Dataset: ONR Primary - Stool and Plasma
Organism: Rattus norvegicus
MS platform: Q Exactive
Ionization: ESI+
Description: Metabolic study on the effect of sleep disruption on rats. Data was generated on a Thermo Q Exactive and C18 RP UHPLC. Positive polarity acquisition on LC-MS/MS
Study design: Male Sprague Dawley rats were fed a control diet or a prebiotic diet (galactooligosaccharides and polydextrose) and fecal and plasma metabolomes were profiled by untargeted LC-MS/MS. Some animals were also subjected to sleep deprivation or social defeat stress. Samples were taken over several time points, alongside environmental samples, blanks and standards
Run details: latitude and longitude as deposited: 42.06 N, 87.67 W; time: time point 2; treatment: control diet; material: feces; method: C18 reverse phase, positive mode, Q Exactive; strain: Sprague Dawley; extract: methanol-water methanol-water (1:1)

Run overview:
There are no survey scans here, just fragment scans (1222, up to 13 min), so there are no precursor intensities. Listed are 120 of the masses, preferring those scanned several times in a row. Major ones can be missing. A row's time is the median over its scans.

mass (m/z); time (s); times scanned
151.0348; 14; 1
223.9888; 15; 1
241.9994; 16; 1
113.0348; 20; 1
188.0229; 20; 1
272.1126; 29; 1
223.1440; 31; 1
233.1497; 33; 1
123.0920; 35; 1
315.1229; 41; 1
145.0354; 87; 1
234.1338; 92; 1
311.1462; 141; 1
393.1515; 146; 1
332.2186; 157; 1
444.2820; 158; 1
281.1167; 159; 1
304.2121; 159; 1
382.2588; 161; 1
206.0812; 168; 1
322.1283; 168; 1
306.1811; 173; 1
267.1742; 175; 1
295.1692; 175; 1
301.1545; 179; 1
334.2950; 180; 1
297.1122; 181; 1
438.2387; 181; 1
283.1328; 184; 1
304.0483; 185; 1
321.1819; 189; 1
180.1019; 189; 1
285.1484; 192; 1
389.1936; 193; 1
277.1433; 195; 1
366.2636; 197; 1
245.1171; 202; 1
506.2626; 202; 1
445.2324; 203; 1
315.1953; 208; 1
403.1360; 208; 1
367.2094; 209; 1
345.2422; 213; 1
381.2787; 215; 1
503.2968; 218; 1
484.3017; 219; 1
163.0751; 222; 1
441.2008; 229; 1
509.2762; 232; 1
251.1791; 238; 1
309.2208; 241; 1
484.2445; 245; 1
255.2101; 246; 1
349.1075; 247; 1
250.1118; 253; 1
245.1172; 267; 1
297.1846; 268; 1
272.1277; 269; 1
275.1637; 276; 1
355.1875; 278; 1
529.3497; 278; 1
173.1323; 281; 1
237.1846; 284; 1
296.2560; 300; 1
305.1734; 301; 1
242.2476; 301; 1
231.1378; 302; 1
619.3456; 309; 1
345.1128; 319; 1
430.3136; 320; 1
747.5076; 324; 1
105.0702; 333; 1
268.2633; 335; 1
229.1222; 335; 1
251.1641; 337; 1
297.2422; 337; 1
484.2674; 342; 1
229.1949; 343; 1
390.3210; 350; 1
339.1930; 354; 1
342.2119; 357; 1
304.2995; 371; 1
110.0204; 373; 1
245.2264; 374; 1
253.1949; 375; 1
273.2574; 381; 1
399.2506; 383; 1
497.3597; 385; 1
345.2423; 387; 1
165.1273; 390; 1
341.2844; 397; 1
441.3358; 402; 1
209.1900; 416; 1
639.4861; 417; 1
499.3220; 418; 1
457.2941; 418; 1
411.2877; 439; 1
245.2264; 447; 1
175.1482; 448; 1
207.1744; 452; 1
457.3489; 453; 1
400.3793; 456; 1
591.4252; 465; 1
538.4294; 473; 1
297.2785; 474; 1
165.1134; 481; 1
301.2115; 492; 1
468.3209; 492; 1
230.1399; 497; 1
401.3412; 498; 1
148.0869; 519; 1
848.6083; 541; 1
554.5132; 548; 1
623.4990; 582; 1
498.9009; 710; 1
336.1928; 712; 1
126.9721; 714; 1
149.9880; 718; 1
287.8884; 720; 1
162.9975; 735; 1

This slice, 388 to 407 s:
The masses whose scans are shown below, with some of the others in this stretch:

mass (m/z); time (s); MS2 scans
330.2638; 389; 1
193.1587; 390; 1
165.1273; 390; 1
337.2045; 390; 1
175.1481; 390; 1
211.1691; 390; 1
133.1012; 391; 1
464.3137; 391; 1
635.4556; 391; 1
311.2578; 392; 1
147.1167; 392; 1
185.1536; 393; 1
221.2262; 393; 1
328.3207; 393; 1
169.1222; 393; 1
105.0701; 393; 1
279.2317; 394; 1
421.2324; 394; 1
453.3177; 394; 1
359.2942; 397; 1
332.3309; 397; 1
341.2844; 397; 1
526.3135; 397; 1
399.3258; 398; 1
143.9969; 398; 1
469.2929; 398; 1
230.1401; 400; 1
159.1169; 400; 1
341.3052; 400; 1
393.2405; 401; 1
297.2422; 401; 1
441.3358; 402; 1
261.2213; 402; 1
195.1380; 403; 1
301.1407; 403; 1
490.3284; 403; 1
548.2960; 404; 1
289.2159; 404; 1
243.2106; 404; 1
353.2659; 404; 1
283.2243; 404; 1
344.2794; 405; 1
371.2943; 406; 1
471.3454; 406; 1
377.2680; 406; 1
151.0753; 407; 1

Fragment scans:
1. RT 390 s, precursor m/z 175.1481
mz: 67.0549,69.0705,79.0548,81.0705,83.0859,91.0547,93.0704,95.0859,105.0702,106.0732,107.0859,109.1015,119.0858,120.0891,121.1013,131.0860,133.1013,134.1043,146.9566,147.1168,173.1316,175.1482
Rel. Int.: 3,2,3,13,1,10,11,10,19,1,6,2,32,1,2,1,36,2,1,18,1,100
Composition C13H19+; not identified further. Estimated probability 1.00.
Fragment ions: m/z 175.1482 C13H19+ (precursor) | m/z 147.1168 C11H15+ (loss of C2H4) | m/z 133.1013 C10H13+ (loss of C3H6) | m/z 121.1013 C9H13+ (loss of C4H6) | m/z 119.0858 C9H11+ (loss of C4H8) | m/z 109.1015 C8H13+ (loss of C5H6) | m/z 107.0859 C8H11+ (loss of C5H8) | m/z 105.0702 C8H9+ (loss of C5H10) | m/z 95.0859 C7H11+ (loss of C6H8) | m/z 93.0704 C7H9+ (loss of C6H10) | m/z 91.0547 C7H7+ (loss of C6H12) | m/z 81.0705 C6H9+ (loss of C7H10) | m/z 79.0548 C6H7+ (loss of C7H12) | m/z 69.0705 C5H9+ | m/z 67.0549 C5H7+

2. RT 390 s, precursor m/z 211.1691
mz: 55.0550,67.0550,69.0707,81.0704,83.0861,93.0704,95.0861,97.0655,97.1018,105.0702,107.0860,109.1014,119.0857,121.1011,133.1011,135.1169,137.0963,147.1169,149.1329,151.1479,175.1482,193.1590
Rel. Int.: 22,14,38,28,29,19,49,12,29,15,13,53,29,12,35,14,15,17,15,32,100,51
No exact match. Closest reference: 12-Hydroxy lauric acid, O=C(O)CCCCCCCCCCCO ([M+H-H2O]+ 199.1693), shifted by +12.0000 (+C). 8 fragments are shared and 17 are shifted. That gives C13H23O2+. The formula is firmer than the structure.
Fragment ions: m/z 193.1590 C13H21O+ (loss of H2O) | m/z 175.1482 C13H19+ (loss of 2 H2O) | m/z 151.1479 C11H19+ (loss of C2H4O2) | m/z 149.1329 C11H17+ (loss of C2H6O2) | m/z 147.1169 C11H15+ | m/z 137.0963 C9H13O+ (loss of C4H10O) | m/z 135.1169 C10H15+ (loss of C3H8O2) | m/z 133.1011 C10H13+ | m/z 121.1011 C9H13+ (loss of C4H10O2) | m/z 109.1014 C8H13+ | m/z 107.0860 C8H11+ | m/z 105.0702 C8H9+ | m/z 97.1018 C7H13+ | m/z 97.0655 C6H9O+ | m/z 95.0861 C7H11+ | m/z 93.0704 C7H9+ | m/z 83.0861 C6H11+ | m/z 81.0704 C6H9+ | m/z 69.0707 C5H9+ | m/z 67.0550 C5H7+ | m/z 55.0550 C4H7+

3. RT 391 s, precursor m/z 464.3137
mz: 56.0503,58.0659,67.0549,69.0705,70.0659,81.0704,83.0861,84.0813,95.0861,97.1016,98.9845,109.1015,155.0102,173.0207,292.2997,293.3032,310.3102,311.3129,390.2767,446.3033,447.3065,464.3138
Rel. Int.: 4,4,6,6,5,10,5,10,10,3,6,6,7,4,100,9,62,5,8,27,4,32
C23H47NO6P+; most likely C23H46NO6P as [M+H]+. No structure assigned. Estimated probability 0.98. Likely class: Glycerophospholipids.
Fragment ions: m/z 464.3138 C23H47NO6P+ (precursor) | m/z 446.3033 C23H45NO5P+ (loss of H2O) | m/z 390.2767 C20H41NO4P+ (loss of C3H6O2) | m/z 310.3102 C20H40NO+ | m/z 292.2997 C20H38N+ | m/z 173.0207 C3H10O6P+ | m/z 155.0102 C3H8O5P+ | m/z 109.1015 C8H13+ | m/z 98.9845 H4O4P+ | m/z 95.0861 C7H11+ | m/z 84.0813 C5H10N+ | m/z 83.0861 C6H11+ | m/z 81.0704 C6H9+ | m/z 70.0659 C4H8N+ | m/z 69.0705 C5H9+ | m/z 67.0549 C5H7+
Structure candidates for C23H46NO6P [M+H]+, most likely first: CCCCCC=CCC=CCCCCCCCCNCCOP(=O)(O)OCC(O)CO (in silico): 0.13 | other: 0.87

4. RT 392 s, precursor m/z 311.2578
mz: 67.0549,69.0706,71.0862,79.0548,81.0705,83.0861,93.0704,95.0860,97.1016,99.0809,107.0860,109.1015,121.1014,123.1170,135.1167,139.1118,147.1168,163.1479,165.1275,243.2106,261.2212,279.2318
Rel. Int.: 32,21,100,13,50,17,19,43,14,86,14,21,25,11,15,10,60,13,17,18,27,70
Tentatively the lipid FA 18:2;O methyl ester (C19H34O3, [M+H]+). Estimated probability 0.65.
Fragment ions: m/z 279.2318 C18H31O2+ (loss of CH4O) | m/z 261.2212 C18H29O+ | m/z 243.2106 C18H27+ | m/z 165.1275 C11H17O+ | m/z 163.1479 C12H19+ | m/z 147.1168 C11H15+ | m/z 139.1118 C9H15O+ | m/z 135.1167 C10H15+ | m/z 123.1170 C9H15+ | m/z 121.1014 C9H13+ | m/z 109.1015 C8H13+ | m/z 107.0860 C8H11+ | m/z 99.0809 C6H11O+ | m/z 97.1016 C7H13+ | m/z 95.0860 C7H11+ | m/z 93.0704 C7H9+ | m/z 83.0861 C6H11+ | m/z 81.0705 C6H9+ | m/z 79.0548 C6H7+ | m/z 71.0862 C5H11+ | m/z 69.0706 C5H9+ | m/z 67.0549 C5H7+

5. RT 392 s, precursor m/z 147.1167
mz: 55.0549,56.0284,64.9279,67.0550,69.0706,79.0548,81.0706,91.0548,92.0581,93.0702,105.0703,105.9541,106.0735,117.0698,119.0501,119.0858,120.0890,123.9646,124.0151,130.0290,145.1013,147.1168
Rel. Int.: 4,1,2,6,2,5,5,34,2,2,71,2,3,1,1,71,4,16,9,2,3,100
Composition C11H15+; not identified further. Estimated probability 1.00.
Fragment ions: m/z 147.1168 C11H15+ (precursor) | m/z 119.0858 C9H11+ (loss of C2H4) | m/z 105.0703 C8H9+ (loss of C3H6) | m/z 91.0548 C7H7+ (loss of C4H8) | m/z 81.0706 C6H9+ (loss of C5H6) | m/z 79.0548 C6H7+ (loss of C5H8) | m/z 67.0550 C5H7+ (loss of C6H8) | m/z 55.0549 C4H7+ (loss of C7H8)

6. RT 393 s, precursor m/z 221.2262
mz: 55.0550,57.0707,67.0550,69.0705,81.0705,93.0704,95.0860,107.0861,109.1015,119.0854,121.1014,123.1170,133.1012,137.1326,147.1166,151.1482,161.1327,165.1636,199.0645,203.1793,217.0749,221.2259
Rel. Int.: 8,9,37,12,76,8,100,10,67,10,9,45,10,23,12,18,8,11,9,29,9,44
Composition C16H29+; not identified further. Estimated probability 1.00.
Fragment ions: m/z 221.2259 C16H29+ (precursor) | m/z 165.1636 C12H21+ (loss of C4H8) | m/z 151.1482 C11H19+ (loss of C5H10) | m/z 137.1326 C10H17+ (loss of C6H12) | m/z 123.1170 C9H15+ (loss of C7H14) | m/z 121.1014 C9H13+ | m/z 109.1015 C8H13+ | m/z 107.0861 C8H11+ | m/z 95.0860 C7H11+ | m/z 93.0704 C7H9+ | m/z 81.0705 C6H9+ | m/z 69.0705 C5H9+ | m/z 67.0550 C5H7+ | m/z 57.0707 C4H9+ | m/z 55.0550 C4H7+

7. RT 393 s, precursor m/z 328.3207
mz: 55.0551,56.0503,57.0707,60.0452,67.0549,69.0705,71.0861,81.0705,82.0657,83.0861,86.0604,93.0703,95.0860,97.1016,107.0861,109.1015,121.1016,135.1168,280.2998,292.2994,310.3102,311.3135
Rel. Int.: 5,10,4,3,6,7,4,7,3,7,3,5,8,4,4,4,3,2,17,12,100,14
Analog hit: SPB 17:1;O2 | [M+H]+ | delta +42.0470 | +C3H6. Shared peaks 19, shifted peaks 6. Formula C20H41NO2, [M+H]+. Likely change: C3H6 more (longer chain). Treat the relationship as a lead only.
Fragment ions: m/z 310.3102 C20H40NO+ (loss of H2O) | m/z 280.2998 C19H38N+ (loss of CH4O2) | m/z 135.1168 C10H15+ | m/z 121.1016 C9H13+ | m/z 109.1015 C8H13+ | m/z 107.0861 C8H11+ | m/z 97.1016 C7H13+ | m/z 95.0860 C7H11+ | m/z 93.0703 C7H9+ | m/z 86.0604 C4H8NO+ | m/z 83.0861 C6H11+ | m/z 82.0657 C5H8N+ | m/z 81.0705 C6H9+ | m/z 71.0861 C5H11+ | m/z 69.0705 C5H9+ | m/z 67.0549 C5H7+ | m/z 60.0452 C2H6NO+ | m/z 57.0707 C4H9+ | m/z 56.0503 C3H6N+ | m/z 55.0551 C4H7+

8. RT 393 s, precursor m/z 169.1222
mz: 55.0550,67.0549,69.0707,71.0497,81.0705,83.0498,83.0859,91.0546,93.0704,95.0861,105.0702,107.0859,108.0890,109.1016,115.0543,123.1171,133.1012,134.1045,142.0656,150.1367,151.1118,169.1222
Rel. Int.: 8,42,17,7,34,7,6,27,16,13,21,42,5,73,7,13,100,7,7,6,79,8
Composition C10H17O2+; not identified further. Estimated probability 1.00. Likely class: Lactones.
Fragment ions: m/z 169.1222 C10H17O2+ (precursor) | m/z 151.1118 C10H15O+ (loss of H2O) | m/z 133.1012 C10H13+ (loss of 2 H2O) | m/z 123.1171 C9H15+ (loss of CH2O2) | m/z 109.1016 C8H13+ (loss of C2H4O2) | m/z 107.0859 C8H11+ (loss of C2H6O2) | m/z 105.0702 C8H9+ | m/z 95.0861 C7H11+ (loss of C3H6O2) | m/z 93.0704 C7H9+ (loss of C3H8O2) | m/z 91.0546 C7H7+ | m/z 83.0859 C6H11+ (loss of C4H6O2) | m/z 83.0498 C5H7O+ (loss of C5H10O) | m/z 81.0705 C6H9+ (loss of C4H8O2) | m/z 71.0497 C4H7O+ (loss of C6H10O) | m/z 69.0707 C5H9+ | m/z 67.0549 C5H7+ | m/z 55.0550 C4H7+

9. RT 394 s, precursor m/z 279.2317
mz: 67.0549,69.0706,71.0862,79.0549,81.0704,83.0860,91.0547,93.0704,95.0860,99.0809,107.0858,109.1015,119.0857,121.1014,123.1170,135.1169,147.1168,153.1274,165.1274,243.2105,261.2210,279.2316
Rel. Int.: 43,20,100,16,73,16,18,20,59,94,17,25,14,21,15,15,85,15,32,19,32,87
Composition C18H31O2+; not identified further. Estimated probability 1.00. Likely class: Fatty Acyls.
Fragment ions: m/z 279.2316 C18H31O2+ (precursor) | m/z 261.2210 C18H29O+ (loss of H2O) | m/z 243.2105 C18H27+ (loss of 2 H2O) | m/z 165.1274 C11H17O+ | m/z 153.1274 C10H17O+ | m/z 147.1168 C11H15+ | m/z 135.1169 C10H15+ | m/z 123.1170 C9H15+ | m/z 121.1014 C9H13+ | m/z 119.0857 C9H11+ | m/z 109.1015 C8H13+ | m/z 107.0858 C8H11+ | m/z 99.0809 C6H11O+ | m/z 95.0860 C7H11+ | m/z 93.0704 C7H9+ | m/z 91.0547 C7H7+ | m/z 83.0860 C6H11+ | m/z 81.0704 C6H9+ | m/z 79.0549 C6H7+ | m/z 71.0862 C5H11+ | m/z 69.0706 C5H9+ | m/z 67.0549 C5H7+

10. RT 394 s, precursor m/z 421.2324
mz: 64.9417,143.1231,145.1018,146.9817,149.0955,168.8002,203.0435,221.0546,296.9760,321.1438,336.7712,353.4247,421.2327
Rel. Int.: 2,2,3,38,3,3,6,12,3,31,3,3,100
C18H39NaO7P+; most likely C18H39O7P as [M+Na]+. No structure assigned. Estimated probability 0.98. Likely class: Organic phosphoric acids and derivatives.
Fragment ions: m/z 421.2327 C18H39NaO7P+ (precursor) | m/z 321.1438 C12H27NaO6P+ | m/z 221.0546 C6H15NaO5P+ | m/z 149.0955 C10H13O+ | m/z 146.9817 C2H5NaO4P+ | m/z 145.1018 C11H13+
Structure candidates for C18H39O7P [M+Na]+, most likely first: Tri(butoxyethyl)phosphate, CCCCOCCOP(=O)(OCCOCCCC)OCCOCCCC: 0.17 | other: 0.83

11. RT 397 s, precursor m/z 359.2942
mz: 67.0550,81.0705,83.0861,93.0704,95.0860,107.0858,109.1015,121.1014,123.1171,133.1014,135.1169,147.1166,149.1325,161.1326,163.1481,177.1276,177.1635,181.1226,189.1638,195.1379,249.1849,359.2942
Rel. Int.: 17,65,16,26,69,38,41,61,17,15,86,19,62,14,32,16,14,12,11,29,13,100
Putatively Lithocholic acid (C24H40O3, [M+H-H2O]+): CC(CCC(=O)O)C1CCC2C3CCC4CC(O)CCC4(C)C3CCC12C. Compound class: Lipids and lipid-like molecules > Steroids and steroid derivatives.
Fragment ions: m/z 359.2942 C24H39O2+ (precursor) | m/z 249.1849 C16H25O2+ | m/z 195.1379 C12H19O2+ | m/z 189.1638 C14H21+ | m/z 181.1226 C11H17O2+ | m/z 177.1635 C13H21+ | m/z 177.1276 C12H17O+ | m/z 163.1481 C12H19+ | m/z 161.1326 C12H17+ | m/z 149.1325 C11H17+ | m/z 147.1166 C11H15+ | m/z 135.1169 C10H15+ | m/z 133.1014 C10H13+ | m/z 123.1171 C9H15+ | m/z 121.1014 C9H13+ | m/z 109.1015 C8H13+ | m/z 107.0858 C8H11+ | m/z 95.0860 C7H11+ | m/z 93.0704 C7H9+ | m/z 83.0861 C6H11+ | m/z 81.0705 C6H9+ | m/z 67.0550 C5H7+

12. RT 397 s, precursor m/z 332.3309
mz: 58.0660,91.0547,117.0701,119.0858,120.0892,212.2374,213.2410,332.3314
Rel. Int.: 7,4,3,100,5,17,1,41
Composition C23H42N+; not identified further. Estimated probability 1.00. Likely class: Benzene and substituted derivatives.
Fragment ions: m/z 332.3314 C23H42N+ (precursor) | m/z 212.2374 C14H30N+ | m/z 119.0858 C9H11+ | m/z 58.0660 C3H8N+

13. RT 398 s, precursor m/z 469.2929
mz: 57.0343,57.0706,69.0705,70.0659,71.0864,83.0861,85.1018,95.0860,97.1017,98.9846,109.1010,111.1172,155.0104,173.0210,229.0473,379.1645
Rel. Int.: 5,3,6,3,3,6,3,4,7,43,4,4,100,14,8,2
Lipid LPG O-16:1 (C22H45O8P, [M+H]+); chains and positions are not fixed. Estimated probability 0.93.
Fragment ions: m/z 229.0473 C6H14O7P+ | m/z 173.0210 C3H10O6P+ | m/z 155.0104 C3H8O5P+ | m/z 111.1172 C8H15+ | m/z 109.1010 C8H13+ | m/z 98.9846 H4O4P+ | m/z 97.1017 C7H13+ | m/z 95.0860 C7H11+ | m/z 83.0861 C6H11+ | m/z 69.0705 C5H9+ | m/z 57.0343 C3H5O+

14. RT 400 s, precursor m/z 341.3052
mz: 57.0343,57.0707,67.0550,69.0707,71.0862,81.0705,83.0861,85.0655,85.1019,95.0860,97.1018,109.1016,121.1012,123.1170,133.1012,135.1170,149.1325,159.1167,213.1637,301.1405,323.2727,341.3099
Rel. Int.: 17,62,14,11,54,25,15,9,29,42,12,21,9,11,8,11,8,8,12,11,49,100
Fragments with one fitting formula: 135.1170 C10H15+, 133.1012 C10H13+, 123.1170 C9H15+, 121.1012 C9H13+, 109.1016 C8H13+, 97.1018 C7H13+, 95.0860 C7H11+, 85.0655 C5H9O+, 83.0861 C6H11+, 81.0705 C6H9+, 71.0862 C5H11+. No formula scored well. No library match.

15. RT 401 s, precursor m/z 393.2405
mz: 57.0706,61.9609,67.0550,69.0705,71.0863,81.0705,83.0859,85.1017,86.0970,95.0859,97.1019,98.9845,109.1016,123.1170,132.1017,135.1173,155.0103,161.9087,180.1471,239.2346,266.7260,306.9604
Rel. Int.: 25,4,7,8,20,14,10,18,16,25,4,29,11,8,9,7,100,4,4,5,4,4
Fragments with one fitting formula: 135.1173 C10H15+, 123.1170 C9H15+, 109.1016 C8H13+, 95.0859 C7H11+, 86.0970 C5H12N+, 85.1017 C6H13+, 83.0859 C6H11+, 81.0705 C6H9+, 69.0705 C5H9+. No formula scored well. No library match.

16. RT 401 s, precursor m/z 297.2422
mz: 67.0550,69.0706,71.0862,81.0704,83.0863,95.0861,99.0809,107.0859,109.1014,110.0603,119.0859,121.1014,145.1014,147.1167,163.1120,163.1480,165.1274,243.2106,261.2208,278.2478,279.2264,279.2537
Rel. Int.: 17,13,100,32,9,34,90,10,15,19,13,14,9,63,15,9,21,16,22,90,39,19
Composition C18H33O3+; not identified further. Estimated probability 1.00.
Fragment ions: m/z 261.2208 C18H29O+ (loss of 2 H2O) | m/z 243.2106 C18H27+ (loss of 3 H2O) | m/z 165.1274 C11H17O+ | m/z 163.1480 C12H19+ | m/z 163.1120 C11H15O+ | m/z 147.1167 C11H15+ | m/z 145.1014 C11H13+ | m/z 121.1014 C9H13+ | m/z 119.0859 C9H11+ | m/z 109.1014 C8H13+ | m/z 107.0859 C8H11+ | m/z 99.0809 C6H11O+ | m/z 95.0861 C7H11+ | m/z 83.0863 C6H11+ | m/z 81.0704 C6H9+ | m/z 71.0862 C5H11+ | m/z 69.0706 C5H9+ | m/z 67.0550 C5H7+

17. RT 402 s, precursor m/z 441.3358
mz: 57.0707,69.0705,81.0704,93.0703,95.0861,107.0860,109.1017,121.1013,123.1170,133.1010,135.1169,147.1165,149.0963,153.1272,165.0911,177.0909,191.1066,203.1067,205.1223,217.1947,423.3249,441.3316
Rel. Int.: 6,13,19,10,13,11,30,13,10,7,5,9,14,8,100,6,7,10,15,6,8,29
Composition C29H45O3+; not identified further. Estimated probability 1.00. Likely class: Prenol lipids.
Fragment ions: m/z 217.1947 C16H25+ | m/z 205.1223 C13H17O2+ | m/z 203.1067 C13H15O2+ | m/z 191.1066 C12H15O2+ | m/z 177.0909 C11H13O2+ | m/z 165.0911 C10H13O2+ | m/z 153.1272 C10H17O+ | m/z 149.0963 C10H13O+ | m/z 147.1165 C11H15+ | m/z 135.1169 C10H15+ | m/z 133.1010 C10H13+ | m/z 123.1170 C9H15+ | m/z 121.1013 C9H13+ | m/z 109.1017 C8H13+ | m/z 107.0860 C8H11+ | m/z 95.0861 C7H11+ | m/z 93.0703 C7H9+ | m/z 81.0704 C6H9+ | m/z 69.0705 C5H9+ | m/z 57.0707 C4H9+

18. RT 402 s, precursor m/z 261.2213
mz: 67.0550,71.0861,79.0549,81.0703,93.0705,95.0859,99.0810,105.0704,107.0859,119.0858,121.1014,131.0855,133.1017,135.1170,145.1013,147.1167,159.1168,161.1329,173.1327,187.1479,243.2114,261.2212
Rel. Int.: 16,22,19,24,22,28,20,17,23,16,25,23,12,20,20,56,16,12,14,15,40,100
Composition C18H29O+; not identified further. Estimated probability 1.00. Likely class: Fatty Acyls.
Fragment ions: m/z 261.2212 C18H29O+ (precursor) | m/z 243.2114 C18H27+ (loss of H2O) | m/z 187.1479 C14H19+ (loss of C4H10O) | m/z 173.1327 C13H17+ (loss of C5H12O) | m/z 161.1329 C12H17+ | m/z 159.1168 C12H15+ | m/z 147.1167 C11H15+ | m/z 145.1013 C11H13+ | m/z 135.1170 C10H15+ | m/z 133.1017 C10H13+ | m/z 131.0855 C10H11+ | m/z 121.1014 C9H13+ | m/z 119.0858 C9H11+ | m/z 107.0859 C8H11+ | m/z 105.0704 C8H9+ | m/z 99.0810 C6H11O+ | m/z 95.0859 C7H11+ | m/z 93.0705 C7H9+ | m/z 81.0703 C6H9+ | m/z 79.0549 C6H7+ | m/z 71.0861 C5H11+ | m/z 67.0550 C5H7+

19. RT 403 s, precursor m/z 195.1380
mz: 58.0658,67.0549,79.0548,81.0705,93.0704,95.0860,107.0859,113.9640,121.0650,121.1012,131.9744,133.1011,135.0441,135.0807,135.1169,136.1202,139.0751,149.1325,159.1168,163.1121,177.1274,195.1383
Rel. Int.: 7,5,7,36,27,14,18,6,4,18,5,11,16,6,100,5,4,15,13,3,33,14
C12H19O2+; most likely C12H18O2 as [M+H]+. No structure assigned. Estimated probability 0.95. Likely class: Lactones.
Fragment ions: m/z 195.1383 C12H19O2+ (precursor) | m/z 177.1274 C12H17O+ (loss of H2O) | m/z 159.1168 C12H15+ (loss of 2 H2O) | m/z 149.1325 C11H17+ (loss of CH2O2) | m/z 135.1169 C10H15+ (loss of C2H4O2) | m/z 135.0807 C9H11O+ (loss of C3H8O) | m/z 133.1011 C10H13+ (loss of C2H6O2) | m/z 121.1012 C9H13+ (loss of C3H6O2) | m/z 121.0650 C8H9O+ (loss of C4H10O) | m/z 107.0859 C8H11+ (loss of C4H8O2) | m/z 95.0860 C7H11+ | m/z 93.0704 C7H9+ | m/z 81.0705 C6H9+ | m/z 79.0548 C6H7+ | m/z 67.0549 C5H7+

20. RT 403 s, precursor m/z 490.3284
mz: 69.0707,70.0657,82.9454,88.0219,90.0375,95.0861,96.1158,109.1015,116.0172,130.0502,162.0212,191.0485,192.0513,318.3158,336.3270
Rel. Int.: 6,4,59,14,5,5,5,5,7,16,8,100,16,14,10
Fragments with one fitting formula: 130.0502 C5H8NO3+, 109.1015 C8H13+. No formula scored well. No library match.

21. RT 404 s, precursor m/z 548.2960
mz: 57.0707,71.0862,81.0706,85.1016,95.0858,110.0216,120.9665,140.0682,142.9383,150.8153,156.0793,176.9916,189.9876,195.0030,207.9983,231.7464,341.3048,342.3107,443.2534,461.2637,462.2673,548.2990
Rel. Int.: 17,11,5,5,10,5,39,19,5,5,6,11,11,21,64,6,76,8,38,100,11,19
Tentatively the lipid LPS 18:0 (C24H48NO9P, [M+Na]+). Estimated probability 0.58.
Fragment ions: m/z 548.2990 C24H48NNaO9P+ (precursor) | m/z 461.2637 C21H43NaO7P+ (loss of C3H5NO2) | m/z 443.2534 C21H41NaO6P+ | m/z 341.3048 C21H41O3+ | m/z 207.9983 C3H8NNaO6P+ | m/z 195.0030 C3H9NaO6P+ | m/z 189.9876 C3H6NNaO5P+ | m/z 140.0682 C5H11NNaO2+ | m/z 110.0216 C3H5NNaO2+ | m/z 95.0858 C7H11+ | m/z 85.1016 C6H13+ | m/z 81.0706 C6H9+ | m/z 71.0862 C5H11+ | m/z 57.0707 C4H9+

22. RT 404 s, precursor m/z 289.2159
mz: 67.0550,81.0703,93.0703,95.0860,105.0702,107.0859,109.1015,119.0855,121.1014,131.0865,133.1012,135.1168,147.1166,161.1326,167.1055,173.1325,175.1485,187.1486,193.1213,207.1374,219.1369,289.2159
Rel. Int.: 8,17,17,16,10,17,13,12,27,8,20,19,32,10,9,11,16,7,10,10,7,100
Composition C19H29O2+; not identified further. Estimated probability 1.00.
Fragment ions: m/z 289.2159 C19H29O2+ (precursor) | m/z 187.1486 C14H19+ | m/z 175.1485 C13H19+ | m/z 173.1325 C13H17+ | m/z 161.1326 C12H17+ | m/z 147.1166 C11H15+ | m/z 135.1168 C10H15+ | m/z 133.1012 C10H13+ | m/z 131.0865 C10H11+ | m/z 121.1014 C9H13+ | m/z 119.0855 C9H11+ | m/z 109.1015 C8H13+ | m/z 107.0859 C8H11+ | m/z 105.0702 C8H9+ | m/z 95.0860 C7H11+ | m/z 93.0703 C7H9+ | m/z 81.0703 C6H9+ | m/z 67.0550 C5H7+

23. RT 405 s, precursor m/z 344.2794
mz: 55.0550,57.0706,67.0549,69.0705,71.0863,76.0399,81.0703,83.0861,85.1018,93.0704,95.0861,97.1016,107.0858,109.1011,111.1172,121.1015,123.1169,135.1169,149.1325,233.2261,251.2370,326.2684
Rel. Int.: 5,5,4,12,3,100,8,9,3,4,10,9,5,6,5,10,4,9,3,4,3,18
Composition C19H38NO4+; not identified further. Estimated probability 1.00. Likely class: Carboxylic acids and derivatives.
Fragment ions: m/z 233.2261 C17H29+ | m/z 135.1169 C10H15+ | m/z 121.1015 C9H13+ | m/z 111.1172 C8H15+ | m/z 109.1011 C8H13+ | m/z 107.0858 C8H11+ | m/z 97.1016 C7H13+ | m/z 95.0861 C7H11+ | m/z 83.0861 C6H11+ | m/z 81.0703 C6H9+ | m/z 76.0399 C2H6NO2+ | m/z 69.0705 C5H9+ | m/z 67.0549 C5H7+ | m/z 57.0706 C4H9+ | m/z 55.0550 C4H7+

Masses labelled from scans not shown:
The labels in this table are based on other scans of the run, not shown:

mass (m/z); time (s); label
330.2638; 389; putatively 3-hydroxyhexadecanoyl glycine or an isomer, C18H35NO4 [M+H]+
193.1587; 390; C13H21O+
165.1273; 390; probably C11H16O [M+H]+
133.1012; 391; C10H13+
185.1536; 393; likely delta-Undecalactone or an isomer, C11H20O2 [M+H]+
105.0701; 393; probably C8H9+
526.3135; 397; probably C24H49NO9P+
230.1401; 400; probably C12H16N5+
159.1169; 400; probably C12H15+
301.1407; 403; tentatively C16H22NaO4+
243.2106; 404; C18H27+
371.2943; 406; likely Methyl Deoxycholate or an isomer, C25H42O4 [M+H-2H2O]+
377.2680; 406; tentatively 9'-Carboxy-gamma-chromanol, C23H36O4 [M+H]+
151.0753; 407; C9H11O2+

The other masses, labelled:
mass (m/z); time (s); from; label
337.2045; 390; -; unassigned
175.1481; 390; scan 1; C13H19+
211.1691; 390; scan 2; C13H23O2+
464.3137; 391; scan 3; probably C23H46NO6P [M+H]+
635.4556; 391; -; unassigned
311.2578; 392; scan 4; tentatively FA 18:2;O methyl ester, C19H34O3 [M+H]+
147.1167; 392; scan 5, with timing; probably [M+H-H2O]+ of the molecule that gives 165.1273 (C11H16O)
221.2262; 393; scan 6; C16H29+
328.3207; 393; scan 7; probably C20H41NO2 [M+H]+
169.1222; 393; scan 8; C10H17O2+
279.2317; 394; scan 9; C18H31O2+
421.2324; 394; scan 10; probably C18H39O7P [M+Na]+
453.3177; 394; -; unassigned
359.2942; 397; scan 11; putatively Lithocholic acid, C24H40O3 [M+H-H2O]+
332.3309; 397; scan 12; C23H42N+
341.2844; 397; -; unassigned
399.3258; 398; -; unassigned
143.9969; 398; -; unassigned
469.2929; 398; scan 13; LPG O-16:1, C22H45O8P [M+H]+
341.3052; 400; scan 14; unassigned
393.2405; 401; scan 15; unassigned
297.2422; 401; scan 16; C18H33O3+
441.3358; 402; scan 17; C29H45O3+
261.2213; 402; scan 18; C18H29O+
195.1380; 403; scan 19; probably C12H18O2 [M+H]+
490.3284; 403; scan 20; unassigned
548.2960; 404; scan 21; tentatively LPS 18:0, C24H48NO9P [M+Na]+
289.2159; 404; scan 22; C19H29O2+
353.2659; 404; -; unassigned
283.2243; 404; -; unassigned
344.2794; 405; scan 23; C19H38NO4+
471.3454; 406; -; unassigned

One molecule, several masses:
- At 390 s, 2 masses probably come from one molecule, C11H16O: 165.1273 [M+H]+ and 147.1167 [M+H-H2O]+.